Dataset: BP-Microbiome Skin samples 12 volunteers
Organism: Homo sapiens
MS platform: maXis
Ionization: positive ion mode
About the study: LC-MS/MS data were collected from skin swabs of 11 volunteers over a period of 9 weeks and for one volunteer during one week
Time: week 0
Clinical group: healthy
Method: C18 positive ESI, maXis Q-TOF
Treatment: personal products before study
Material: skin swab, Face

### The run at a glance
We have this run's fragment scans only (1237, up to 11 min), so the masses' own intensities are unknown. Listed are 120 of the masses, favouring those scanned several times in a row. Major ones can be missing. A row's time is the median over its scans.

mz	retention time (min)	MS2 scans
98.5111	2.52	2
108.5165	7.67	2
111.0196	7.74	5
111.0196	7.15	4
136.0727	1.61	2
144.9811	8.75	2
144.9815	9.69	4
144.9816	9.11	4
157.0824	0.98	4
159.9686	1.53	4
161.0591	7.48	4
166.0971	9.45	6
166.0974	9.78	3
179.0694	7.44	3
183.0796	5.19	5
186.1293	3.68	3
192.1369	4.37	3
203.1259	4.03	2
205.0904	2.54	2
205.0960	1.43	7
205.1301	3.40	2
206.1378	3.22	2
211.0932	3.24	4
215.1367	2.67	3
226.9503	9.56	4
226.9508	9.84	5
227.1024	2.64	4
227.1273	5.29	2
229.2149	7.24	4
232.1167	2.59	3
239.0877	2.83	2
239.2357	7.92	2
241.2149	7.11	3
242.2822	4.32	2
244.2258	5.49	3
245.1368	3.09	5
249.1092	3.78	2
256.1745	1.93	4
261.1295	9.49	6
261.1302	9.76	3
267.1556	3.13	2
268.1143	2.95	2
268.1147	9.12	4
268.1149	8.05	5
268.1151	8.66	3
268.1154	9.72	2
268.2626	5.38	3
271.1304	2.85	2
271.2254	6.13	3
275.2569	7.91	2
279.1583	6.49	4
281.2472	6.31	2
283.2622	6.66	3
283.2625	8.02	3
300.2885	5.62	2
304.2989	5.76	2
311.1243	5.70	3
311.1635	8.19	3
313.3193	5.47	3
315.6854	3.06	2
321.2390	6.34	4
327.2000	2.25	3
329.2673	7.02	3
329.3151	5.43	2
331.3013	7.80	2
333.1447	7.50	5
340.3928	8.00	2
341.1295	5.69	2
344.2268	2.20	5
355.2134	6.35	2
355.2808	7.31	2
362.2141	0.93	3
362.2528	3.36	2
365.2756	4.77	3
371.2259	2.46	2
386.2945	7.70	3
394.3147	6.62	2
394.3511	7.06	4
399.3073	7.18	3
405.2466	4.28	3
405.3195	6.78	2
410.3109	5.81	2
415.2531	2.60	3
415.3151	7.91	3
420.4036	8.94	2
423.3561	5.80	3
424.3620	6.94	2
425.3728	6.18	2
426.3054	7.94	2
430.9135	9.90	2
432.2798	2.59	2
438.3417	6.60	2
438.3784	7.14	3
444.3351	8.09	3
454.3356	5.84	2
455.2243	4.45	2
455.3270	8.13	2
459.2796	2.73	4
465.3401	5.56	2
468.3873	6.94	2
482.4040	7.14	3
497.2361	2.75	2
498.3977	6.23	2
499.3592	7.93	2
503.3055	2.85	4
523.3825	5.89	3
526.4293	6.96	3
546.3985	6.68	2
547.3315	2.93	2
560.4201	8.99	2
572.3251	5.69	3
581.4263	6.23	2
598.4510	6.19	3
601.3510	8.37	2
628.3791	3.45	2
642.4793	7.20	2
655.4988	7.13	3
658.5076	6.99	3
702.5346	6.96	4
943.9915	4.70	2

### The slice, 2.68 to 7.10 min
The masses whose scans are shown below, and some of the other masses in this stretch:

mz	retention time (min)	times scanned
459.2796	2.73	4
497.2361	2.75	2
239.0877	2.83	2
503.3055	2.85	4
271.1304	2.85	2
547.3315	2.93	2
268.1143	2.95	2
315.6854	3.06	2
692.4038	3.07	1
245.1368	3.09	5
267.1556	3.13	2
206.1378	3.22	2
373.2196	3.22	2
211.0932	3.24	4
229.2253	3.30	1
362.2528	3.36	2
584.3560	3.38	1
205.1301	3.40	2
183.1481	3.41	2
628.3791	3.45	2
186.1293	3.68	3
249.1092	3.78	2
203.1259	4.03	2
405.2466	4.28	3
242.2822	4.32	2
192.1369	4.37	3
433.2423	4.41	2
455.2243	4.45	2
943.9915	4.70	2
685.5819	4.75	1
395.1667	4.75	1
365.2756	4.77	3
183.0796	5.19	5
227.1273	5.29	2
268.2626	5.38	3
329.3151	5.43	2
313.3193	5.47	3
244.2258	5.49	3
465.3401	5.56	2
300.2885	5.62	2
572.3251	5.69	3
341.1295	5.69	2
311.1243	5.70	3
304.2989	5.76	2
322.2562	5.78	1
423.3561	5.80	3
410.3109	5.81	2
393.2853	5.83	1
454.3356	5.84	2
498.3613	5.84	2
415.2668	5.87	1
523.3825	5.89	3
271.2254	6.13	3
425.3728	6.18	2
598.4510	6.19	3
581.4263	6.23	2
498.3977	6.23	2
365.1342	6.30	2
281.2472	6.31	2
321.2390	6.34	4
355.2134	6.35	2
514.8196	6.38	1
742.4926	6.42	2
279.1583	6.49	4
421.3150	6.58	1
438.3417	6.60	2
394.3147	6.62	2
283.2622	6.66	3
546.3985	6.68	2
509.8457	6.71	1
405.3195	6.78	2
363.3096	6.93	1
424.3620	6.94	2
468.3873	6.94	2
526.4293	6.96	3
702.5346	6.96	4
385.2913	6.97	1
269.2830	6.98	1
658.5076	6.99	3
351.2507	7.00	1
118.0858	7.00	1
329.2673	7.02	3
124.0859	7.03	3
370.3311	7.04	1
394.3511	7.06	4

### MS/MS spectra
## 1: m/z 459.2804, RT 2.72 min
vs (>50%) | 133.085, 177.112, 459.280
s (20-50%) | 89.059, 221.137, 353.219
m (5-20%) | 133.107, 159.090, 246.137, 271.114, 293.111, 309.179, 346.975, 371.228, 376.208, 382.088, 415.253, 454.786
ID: Likely decaethylene glycol, OCCOCCOCCOCCOCCOCCOCCOCCOCCOCCO (C20H42O11, [M+H]+).
Ranked candidates for C20H42O11 [M+H]+: 0.83 decaethylene glycol, OCCOCCOCCOCCOCCOCCOCCOCCOCCOCCO; 0.05 CCOC(O)COCCOCCOCCOCCOCCOCCOCCOCCO; 0.03 COC(COCCOCCOCCOCCOCCOCCOCCOCCO)OC; 0.09 none of these
Annotated peaks: 89.059: C4H9O2+; 133.085: C6H13O3+; 177.112: C8H17O4+; 221.137: C10H21O5+; 353.219: C16H33O8+; 371.228: C16H35O9+; 415.253: C18H39O10+; 459.280: C20H43O11+ (precursor)

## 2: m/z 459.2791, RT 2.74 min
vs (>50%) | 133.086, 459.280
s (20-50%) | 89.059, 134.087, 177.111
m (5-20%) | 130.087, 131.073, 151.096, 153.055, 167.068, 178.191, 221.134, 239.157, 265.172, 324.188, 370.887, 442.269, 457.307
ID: Likely decaethylene glycol, OCCOCCOCCOCCOCCOCCOCCOCCOCCOCCO (C20H42O11, [M+H]+).

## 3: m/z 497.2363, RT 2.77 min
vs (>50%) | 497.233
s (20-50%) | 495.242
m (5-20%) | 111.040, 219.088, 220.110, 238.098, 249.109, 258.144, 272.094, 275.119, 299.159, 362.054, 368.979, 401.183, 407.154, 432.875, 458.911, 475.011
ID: Elutes with scan 1, and the two masses fit one molecule, C20H42O11, as [M+H]+ there and [M+K]+ here. That would make the ion C20H42KO11+.

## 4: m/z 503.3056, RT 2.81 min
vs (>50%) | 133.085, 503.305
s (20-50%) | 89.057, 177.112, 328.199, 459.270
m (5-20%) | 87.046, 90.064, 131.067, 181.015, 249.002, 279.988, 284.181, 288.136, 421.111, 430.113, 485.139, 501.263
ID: Likely undecaethylene glycol, OCCOCCOCCOCCOCCOCCOCCOCCOCCOCCOCCO (C22H46O12, [M+H]+). Some main peaks are unassigned, so the spectrum may be mixed.

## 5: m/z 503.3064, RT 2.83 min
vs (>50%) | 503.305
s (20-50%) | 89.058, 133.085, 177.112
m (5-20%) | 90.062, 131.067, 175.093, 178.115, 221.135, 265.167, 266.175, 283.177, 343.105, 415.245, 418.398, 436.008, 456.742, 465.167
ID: Likely undecaethylene glycol, OCCOCCOCCOCCOCCOCCOCCOCCOCCOCCOCCO (C22H46O12, [M+H]+).

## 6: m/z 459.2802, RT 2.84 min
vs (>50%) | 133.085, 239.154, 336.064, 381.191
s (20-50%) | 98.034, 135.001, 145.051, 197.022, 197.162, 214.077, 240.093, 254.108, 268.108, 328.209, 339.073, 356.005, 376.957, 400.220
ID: Ion formula C20H43O11+; adduct and structure open. A better scan would help confirm this. Some main peaks are unassigned, so the spectrum may be mixed.

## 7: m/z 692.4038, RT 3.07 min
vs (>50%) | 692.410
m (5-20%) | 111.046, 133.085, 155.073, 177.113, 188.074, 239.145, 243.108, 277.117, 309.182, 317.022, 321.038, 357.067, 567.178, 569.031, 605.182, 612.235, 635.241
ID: Ion formula C30H62NO16+; adduct and structure open. A better scan would help confirm this.

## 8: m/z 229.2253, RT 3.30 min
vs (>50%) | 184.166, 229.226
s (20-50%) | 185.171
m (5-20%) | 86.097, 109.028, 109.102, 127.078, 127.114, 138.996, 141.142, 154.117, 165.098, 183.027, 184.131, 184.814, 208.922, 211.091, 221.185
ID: Best ion formula, uncertain: C13H29N2O+. The call may need more than this one scan. Some main peaks are unassigned, so the spectrum may be mixed.

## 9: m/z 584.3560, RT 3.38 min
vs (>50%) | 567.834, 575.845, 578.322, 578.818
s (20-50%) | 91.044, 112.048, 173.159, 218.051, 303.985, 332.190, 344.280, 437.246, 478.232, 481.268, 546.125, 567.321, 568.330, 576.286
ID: No confident formula. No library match.

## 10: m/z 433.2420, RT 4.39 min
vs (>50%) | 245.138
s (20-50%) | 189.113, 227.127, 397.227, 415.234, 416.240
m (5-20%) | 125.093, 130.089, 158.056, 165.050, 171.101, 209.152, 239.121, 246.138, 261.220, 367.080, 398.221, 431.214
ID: Best ion formula, uncertain: C21H37O9+.
Annotated peaks: 171.101: C9H15O3+; 189.113: C9H17O4+; 209.152: C13H21O2+; 227.127: C12H19O4+; 245.138: C12H21O5+; 261.220: C18H29O+; 415.234: C21H35O8+

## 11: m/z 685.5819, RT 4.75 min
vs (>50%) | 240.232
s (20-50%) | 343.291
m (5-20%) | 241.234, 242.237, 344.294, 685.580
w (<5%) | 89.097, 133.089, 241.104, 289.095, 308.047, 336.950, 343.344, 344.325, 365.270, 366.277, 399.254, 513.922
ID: Ion formula C38H77N4O6+; adduct and structure open.
Annotated peaks: 240.232: C15H30NO+; 685.580: C38H77N4O6+ (precursor)

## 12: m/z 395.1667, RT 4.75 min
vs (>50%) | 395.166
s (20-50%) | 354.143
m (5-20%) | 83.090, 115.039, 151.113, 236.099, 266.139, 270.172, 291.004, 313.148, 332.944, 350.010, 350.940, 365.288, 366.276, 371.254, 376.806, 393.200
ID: By mass alone: 115.039 C5H7O3+. No confident formula. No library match.

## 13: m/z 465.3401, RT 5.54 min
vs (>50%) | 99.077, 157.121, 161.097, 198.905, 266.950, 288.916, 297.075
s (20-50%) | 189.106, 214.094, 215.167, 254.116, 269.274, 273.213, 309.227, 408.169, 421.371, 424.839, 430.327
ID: Best ion formula, uncertain: C24H49O8+. A better scan would help confirm this. Some main peaks are unassigned, so the spectrum may be mixed.

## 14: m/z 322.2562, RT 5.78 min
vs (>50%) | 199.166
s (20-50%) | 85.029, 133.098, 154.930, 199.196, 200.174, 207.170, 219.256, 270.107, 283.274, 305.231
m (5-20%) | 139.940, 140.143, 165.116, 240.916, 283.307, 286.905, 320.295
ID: Neutral losses: NH3 to 305.231. By mass alone: 140.143 C9H18N+, 85.029 C4H5O2+. No confident formula. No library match.

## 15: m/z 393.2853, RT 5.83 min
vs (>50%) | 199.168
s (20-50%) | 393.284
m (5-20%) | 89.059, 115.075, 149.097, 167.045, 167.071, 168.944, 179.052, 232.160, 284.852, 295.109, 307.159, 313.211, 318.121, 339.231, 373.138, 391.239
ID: Best ion formula, uncertain: C20H41O7+. This ion alone may not settle the call.
Annotated peaks: 89.059: C4H9O2+; 115.075: C6H11O2+; 149.097: C10H13O+; 167.071: C9H11O3+; 199.168: C12H23O2+; 393.284: C20H41O7+ (precursor)

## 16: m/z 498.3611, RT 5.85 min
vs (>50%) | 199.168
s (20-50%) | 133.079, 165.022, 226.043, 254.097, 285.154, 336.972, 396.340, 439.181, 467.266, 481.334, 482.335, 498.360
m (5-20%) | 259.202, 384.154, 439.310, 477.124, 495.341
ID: Neutral losses: NH3 to 481.334. Candidate ion formulas, none certain: C28H52NO4S+ 0.18. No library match.

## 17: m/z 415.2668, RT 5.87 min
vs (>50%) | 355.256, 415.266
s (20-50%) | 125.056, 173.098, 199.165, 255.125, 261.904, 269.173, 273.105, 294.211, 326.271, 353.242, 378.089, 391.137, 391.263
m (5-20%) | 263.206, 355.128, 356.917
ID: Ion formula C20H40NaO7+; adduct and structure open. This ion alone may not settle the call. Some main peaks are unassigned, so the spectrum may be mixed.

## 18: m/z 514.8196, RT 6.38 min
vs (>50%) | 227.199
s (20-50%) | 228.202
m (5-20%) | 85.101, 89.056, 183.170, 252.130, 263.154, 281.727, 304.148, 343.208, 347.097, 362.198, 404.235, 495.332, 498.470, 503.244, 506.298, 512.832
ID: By mass alone: 85.101 C6H13+. No confident formula. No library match.

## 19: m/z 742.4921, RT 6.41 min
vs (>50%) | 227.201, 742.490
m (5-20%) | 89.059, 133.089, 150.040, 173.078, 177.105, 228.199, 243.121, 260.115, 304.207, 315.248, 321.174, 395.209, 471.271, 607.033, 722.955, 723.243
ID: By mass alone: 89.059 C4H9O2+. No confident formula. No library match.

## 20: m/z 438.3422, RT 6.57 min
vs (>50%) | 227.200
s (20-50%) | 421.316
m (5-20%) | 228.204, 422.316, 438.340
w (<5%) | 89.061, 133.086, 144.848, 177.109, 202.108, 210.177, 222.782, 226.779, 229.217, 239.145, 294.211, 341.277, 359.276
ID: [M+NH4]+ of C22H44O7; probably CCCCCCCCCCCC(=O)OCCOCCOCCOCCOCCO or a near isomer.
Annotated peaks: 227.200: C14H27O2+; 421.316: C22H45O7+; 438.340: C22H48NO7+ (precursor)

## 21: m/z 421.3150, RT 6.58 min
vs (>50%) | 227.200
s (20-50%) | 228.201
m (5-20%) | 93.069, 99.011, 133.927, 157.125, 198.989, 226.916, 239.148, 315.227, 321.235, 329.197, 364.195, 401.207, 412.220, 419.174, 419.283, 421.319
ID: Comes out with scan 20, and the two masses fit one molecule, C22H44O7, as [M+NH4]+ there and [M+H]+ here. That would make the ion C22H45O7+.
Annotated peaks: 93.069: C7H9+; 227.200: C14H27O2+; 239.148: C10H23O6+; 421.319: C22H45O7+ (precursor)

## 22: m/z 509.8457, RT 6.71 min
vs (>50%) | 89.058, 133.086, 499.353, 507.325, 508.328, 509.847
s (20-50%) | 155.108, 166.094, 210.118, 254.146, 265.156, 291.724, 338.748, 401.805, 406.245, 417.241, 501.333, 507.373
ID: By mass alone: 89.058 C4H9O2+. No confident formula. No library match.

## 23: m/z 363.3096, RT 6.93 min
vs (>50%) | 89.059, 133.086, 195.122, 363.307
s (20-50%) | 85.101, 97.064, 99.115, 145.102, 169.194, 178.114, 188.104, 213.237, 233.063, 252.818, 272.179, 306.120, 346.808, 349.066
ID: Tentatively 3,6,9,12-Tetraoxatetracosan-1-ol, CCCCCCCCCCCCOCCOCCOCCOCCO or a related isomer (C20H42O5, [M+H]+).

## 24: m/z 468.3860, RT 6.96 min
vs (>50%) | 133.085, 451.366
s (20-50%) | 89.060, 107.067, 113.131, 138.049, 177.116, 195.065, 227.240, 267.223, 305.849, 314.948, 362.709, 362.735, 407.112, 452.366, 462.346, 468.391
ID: Best ion formula, uncertain: C24H54NO7+. A better scan would help confirm this. Some main peaks are unassigned, so the spectrum may be mixed.

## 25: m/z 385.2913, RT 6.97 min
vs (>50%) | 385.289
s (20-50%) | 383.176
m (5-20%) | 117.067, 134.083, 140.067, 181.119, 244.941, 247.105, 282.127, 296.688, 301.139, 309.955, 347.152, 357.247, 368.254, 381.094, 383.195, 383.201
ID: Elutes with scan 23, and the two masses fit one molecule, C20H42O5, as [M+H]+ there and [M+Na]+ here. That would make the ion C20H42NaO5+.

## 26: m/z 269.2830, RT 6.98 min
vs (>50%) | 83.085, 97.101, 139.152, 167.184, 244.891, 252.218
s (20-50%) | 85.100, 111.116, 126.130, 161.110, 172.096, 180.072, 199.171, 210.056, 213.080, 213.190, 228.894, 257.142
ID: Best ion formula, uncertain: C18H37O+. Some main peaks are unassigned, so the spectrum may be mixed.

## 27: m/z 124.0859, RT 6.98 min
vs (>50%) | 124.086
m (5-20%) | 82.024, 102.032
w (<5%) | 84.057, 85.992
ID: Best ion formula, uncertain: C6H10N3+. A better scan would help confirm this.

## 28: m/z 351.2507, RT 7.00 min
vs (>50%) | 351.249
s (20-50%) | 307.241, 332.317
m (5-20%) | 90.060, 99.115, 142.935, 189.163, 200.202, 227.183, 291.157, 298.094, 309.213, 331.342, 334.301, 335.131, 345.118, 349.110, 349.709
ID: Ion formula C19H36NaO4+; adduct and structure open. This ion alone may not settle the call. Some main peaks are unassigned, so the spectrum may be mixed.

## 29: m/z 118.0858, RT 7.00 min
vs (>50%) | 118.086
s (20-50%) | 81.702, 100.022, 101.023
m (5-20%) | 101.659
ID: Best ion formula, uncertain: C5H12NO2+. A better scan would help confirm this.

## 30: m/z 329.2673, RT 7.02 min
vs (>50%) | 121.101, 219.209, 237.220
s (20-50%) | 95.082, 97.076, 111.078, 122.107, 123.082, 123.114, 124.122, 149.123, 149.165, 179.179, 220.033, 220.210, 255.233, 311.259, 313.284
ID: Likely the lipid MG 16:1 (C19H36O4, [M+H]+). Some main peaks are unassigned, so the spectrum may be mixed.

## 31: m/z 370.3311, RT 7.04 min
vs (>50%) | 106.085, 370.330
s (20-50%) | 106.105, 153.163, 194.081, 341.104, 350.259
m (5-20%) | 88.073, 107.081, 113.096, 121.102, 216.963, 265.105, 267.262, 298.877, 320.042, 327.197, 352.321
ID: Best ion formula, uncertain: C22H44NO3+. Some main peaks are unassigned, so the spectrum may be mixed.

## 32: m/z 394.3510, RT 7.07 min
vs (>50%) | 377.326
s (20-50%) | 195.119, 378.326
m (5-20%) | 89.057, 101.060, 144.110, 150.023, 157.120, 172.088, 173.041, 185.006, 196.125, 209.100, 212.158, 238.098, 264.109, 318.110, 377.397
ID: Ion formula C21H48NO5+; adduct and structure open. A better scan would help confirm this. Some main peaks are unassigned, so the spectrum may be mixed.

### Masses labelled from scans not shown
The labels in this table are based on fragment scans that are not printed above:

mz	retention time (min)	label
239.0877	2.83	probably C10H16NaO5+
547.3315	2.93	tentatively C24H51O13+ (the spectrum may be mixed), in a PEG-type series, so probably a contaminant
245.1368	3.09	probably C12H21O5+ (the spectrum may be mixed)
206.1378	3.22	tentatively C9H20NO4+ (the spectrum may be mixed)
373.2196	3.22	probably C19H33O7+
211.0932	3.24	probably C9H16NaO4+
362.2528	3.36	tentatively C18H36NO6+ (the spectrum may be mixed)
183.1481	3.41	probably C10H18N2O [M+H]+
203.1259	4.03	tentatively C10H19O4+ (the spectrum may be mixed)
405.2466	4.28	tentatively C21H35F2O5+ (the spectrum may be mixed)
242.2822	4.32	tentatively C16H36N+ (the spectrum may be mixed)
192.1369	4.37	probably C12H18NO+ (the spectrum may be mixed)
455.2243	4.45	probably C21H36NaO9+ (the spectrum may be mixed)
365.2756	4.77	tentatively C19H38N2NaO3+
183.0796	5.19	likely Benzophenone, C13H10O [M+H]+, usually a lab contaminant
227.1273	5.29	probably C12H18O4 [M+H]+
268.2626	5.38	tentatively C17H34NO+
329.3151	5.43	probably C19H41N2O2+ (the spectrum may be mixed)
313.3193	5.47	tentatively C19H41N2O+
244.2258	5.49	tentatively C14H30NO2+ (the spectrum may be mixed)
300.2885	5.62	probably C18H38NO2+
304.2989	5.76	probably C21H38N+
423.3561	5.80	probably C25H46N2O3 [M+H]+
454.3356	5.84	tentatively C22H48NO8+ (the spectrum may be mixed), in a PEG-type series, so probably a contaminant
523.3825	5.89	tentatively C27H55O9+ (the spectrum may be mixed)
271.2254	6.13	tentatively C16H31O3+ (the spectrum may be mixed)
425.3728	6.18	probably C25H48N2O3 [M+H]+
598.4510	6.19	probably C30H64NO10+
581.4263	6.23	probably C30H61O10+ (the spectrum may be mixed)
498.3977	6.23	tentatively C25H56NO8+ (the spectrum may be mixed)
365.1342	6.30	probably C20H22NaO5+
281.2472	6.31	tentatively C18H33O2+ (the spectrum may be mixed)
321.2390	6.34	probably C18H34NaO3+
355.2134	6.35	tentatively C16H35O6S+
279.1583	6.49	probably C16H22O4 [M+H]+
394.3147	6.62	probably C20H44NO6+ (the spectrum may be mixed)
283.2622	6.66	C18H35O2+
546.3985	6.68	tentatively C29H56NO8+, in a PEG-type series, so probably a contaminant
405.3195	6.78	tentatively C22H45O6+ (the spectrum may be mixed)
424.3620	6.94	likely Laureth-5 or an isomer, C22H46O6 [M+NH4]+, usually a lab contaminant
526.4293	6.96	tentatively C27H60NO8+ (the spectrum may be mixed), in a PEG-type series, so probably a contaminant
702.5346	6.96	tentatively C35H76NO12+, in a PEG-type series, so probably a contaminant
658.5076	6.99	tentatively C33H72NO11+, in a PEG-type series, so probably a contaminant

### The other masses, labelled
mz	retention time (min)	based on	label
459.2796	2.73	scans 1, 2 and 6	likely decaethylene glycol, C20H42O11 [M+H]+, usually a lab contaminant
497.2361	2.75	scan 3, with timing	probably [M+K]+ of the molecule that gives 459.2796 (likely decaethylene glycol), usually a lab contaminant
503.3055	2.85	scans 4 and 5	likely undecaethylene glycol, C22H46O12 [M+H]+ (the spectrum may be mixed), usually a lab contaminant
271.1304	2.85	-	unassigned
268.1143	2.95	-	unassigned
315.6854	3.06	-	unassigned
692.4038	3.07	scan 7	probably C30H62NO16+
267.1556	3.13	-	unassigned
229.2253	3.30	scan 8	tentatively C13H29N2O+ (the spectrum may be mixed)
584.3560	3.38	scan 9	unassigned
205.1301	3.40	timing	probably [M+Na]+ of the molecule that gives 183.1481 (C10H18N2O)
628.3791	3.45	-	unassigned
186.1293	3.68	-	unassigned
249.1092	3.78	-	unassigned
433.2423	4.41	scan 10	tentatively C21H37O9+
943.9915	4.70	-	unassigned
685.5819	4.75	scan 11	C38H77N4O6+
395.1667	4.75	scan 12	unassigned
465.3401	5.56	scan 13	tentatively C24H49O8+ (the spectrum may be mixed)
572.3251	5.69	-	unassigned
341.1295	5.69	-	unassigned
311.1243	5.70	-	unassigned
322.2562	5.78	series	probably an ethoxylated polymer, in a series with steps of C2H4O
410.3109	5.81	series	probably an ethoxylated polymer, in a series with steps of C2H4O
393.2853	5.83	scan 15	tentatively C20H41O7+
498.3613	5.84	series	probably an ethoxylated polymer, in a series with steps of C2H4O
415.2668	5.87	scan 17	probably C20H40NaO7+ (the spectrum may be mixed)
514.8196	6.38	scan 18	unassigned
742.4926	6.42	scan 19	unassigned
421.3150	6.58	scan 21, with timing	probably [M+H]+ of the molecule that gives 438.3417 (likely CCCCCCCCCCCC(=O)OCCOCCOCCOCCOCCO or an isomer), usually a lab contaminant
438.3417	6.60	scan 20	likely CCCCCCCCCCCC(=O)OCCOCCOCCOCCOCCO or an isomer, C22H44O7 [M+NH4]+, usually a lab contaminant
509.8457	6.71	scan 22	unassigned
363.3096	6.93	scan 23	tentatively 3,6,9,12-Tetraoxatetracosan-1-ol or an isomer, C20H42O5 [M+H]+, usually a lab contaminant
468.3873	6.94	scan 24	tentatively C24H54NO7+ (the spectrum may be mixed)
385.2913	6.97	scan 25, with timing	probably [M+Na]+ of the molecule that gives 363.3096 (tentatively 3,6,9,12-Tetraoxatetracosan-1-ol or an isomer), usually a lab contaminant
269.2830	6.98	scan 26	tentatively C18H37O+ (the spectrum may be mixed)
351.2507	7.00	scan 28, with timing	probably [M+Na]+ of the molecule that gives 329.2673 (likely MG 16:1)
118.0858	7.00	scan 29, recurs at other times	tentatively C5H12NO2+ (perhaps background, or a peak's tail)
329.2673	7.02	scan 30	likely MG 16:1, C19H36O4 [M+H]+ (the spectrum may be mixed)
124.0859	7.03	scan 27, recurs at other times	tentatively C6H10N3+ (perhaps background, or a peak's tail)
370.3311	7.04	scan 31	tentatively C22H44NO3+ (the spectrum may be mixed)
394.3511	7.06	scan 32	probably C21H48NO5+ (the spectrum may be mixed), in a PEG-type series, so probably a contaminant

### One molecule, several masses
- At 2.73 min, 2 masses probably come from one molecule, likely decaethylene glycol (C20H42O11), usually a lab contaminant: 459.2796 [M+H]+ and 497.2361 [M+K]+.
- At 3.41 min, 2 masses probably come from one molecule, C10H18N2O: 183.1481 [M+H]+ and 205.1301 [M+Na]+.
- At 6.60 min, 2 masses probably come from one molecule, likely CCCCCCCCCCCC(=O)OCCOCCOCCOCCOCCO or an isomer (C22H44O7), usually a lab contaminant: 438.3417 [M+NH4]+ and 421.3150 [M+H]+.
- At 6.93 min, 2 masses probably come from one molecule, tentatively 3,6,9,12-Tetraoxatetracosan-1-ol or an isomer (C20H42O5), usually a lab contaminant: 363.3096 [M+H]+ and 385.2913 [M+Na]+.
- At 7.02 min, 2 masses probably come from one molecule, likely MG 16:1 (C19H36O4): 329.2673 [M+H]+ and 351.2507 [M+Na]+.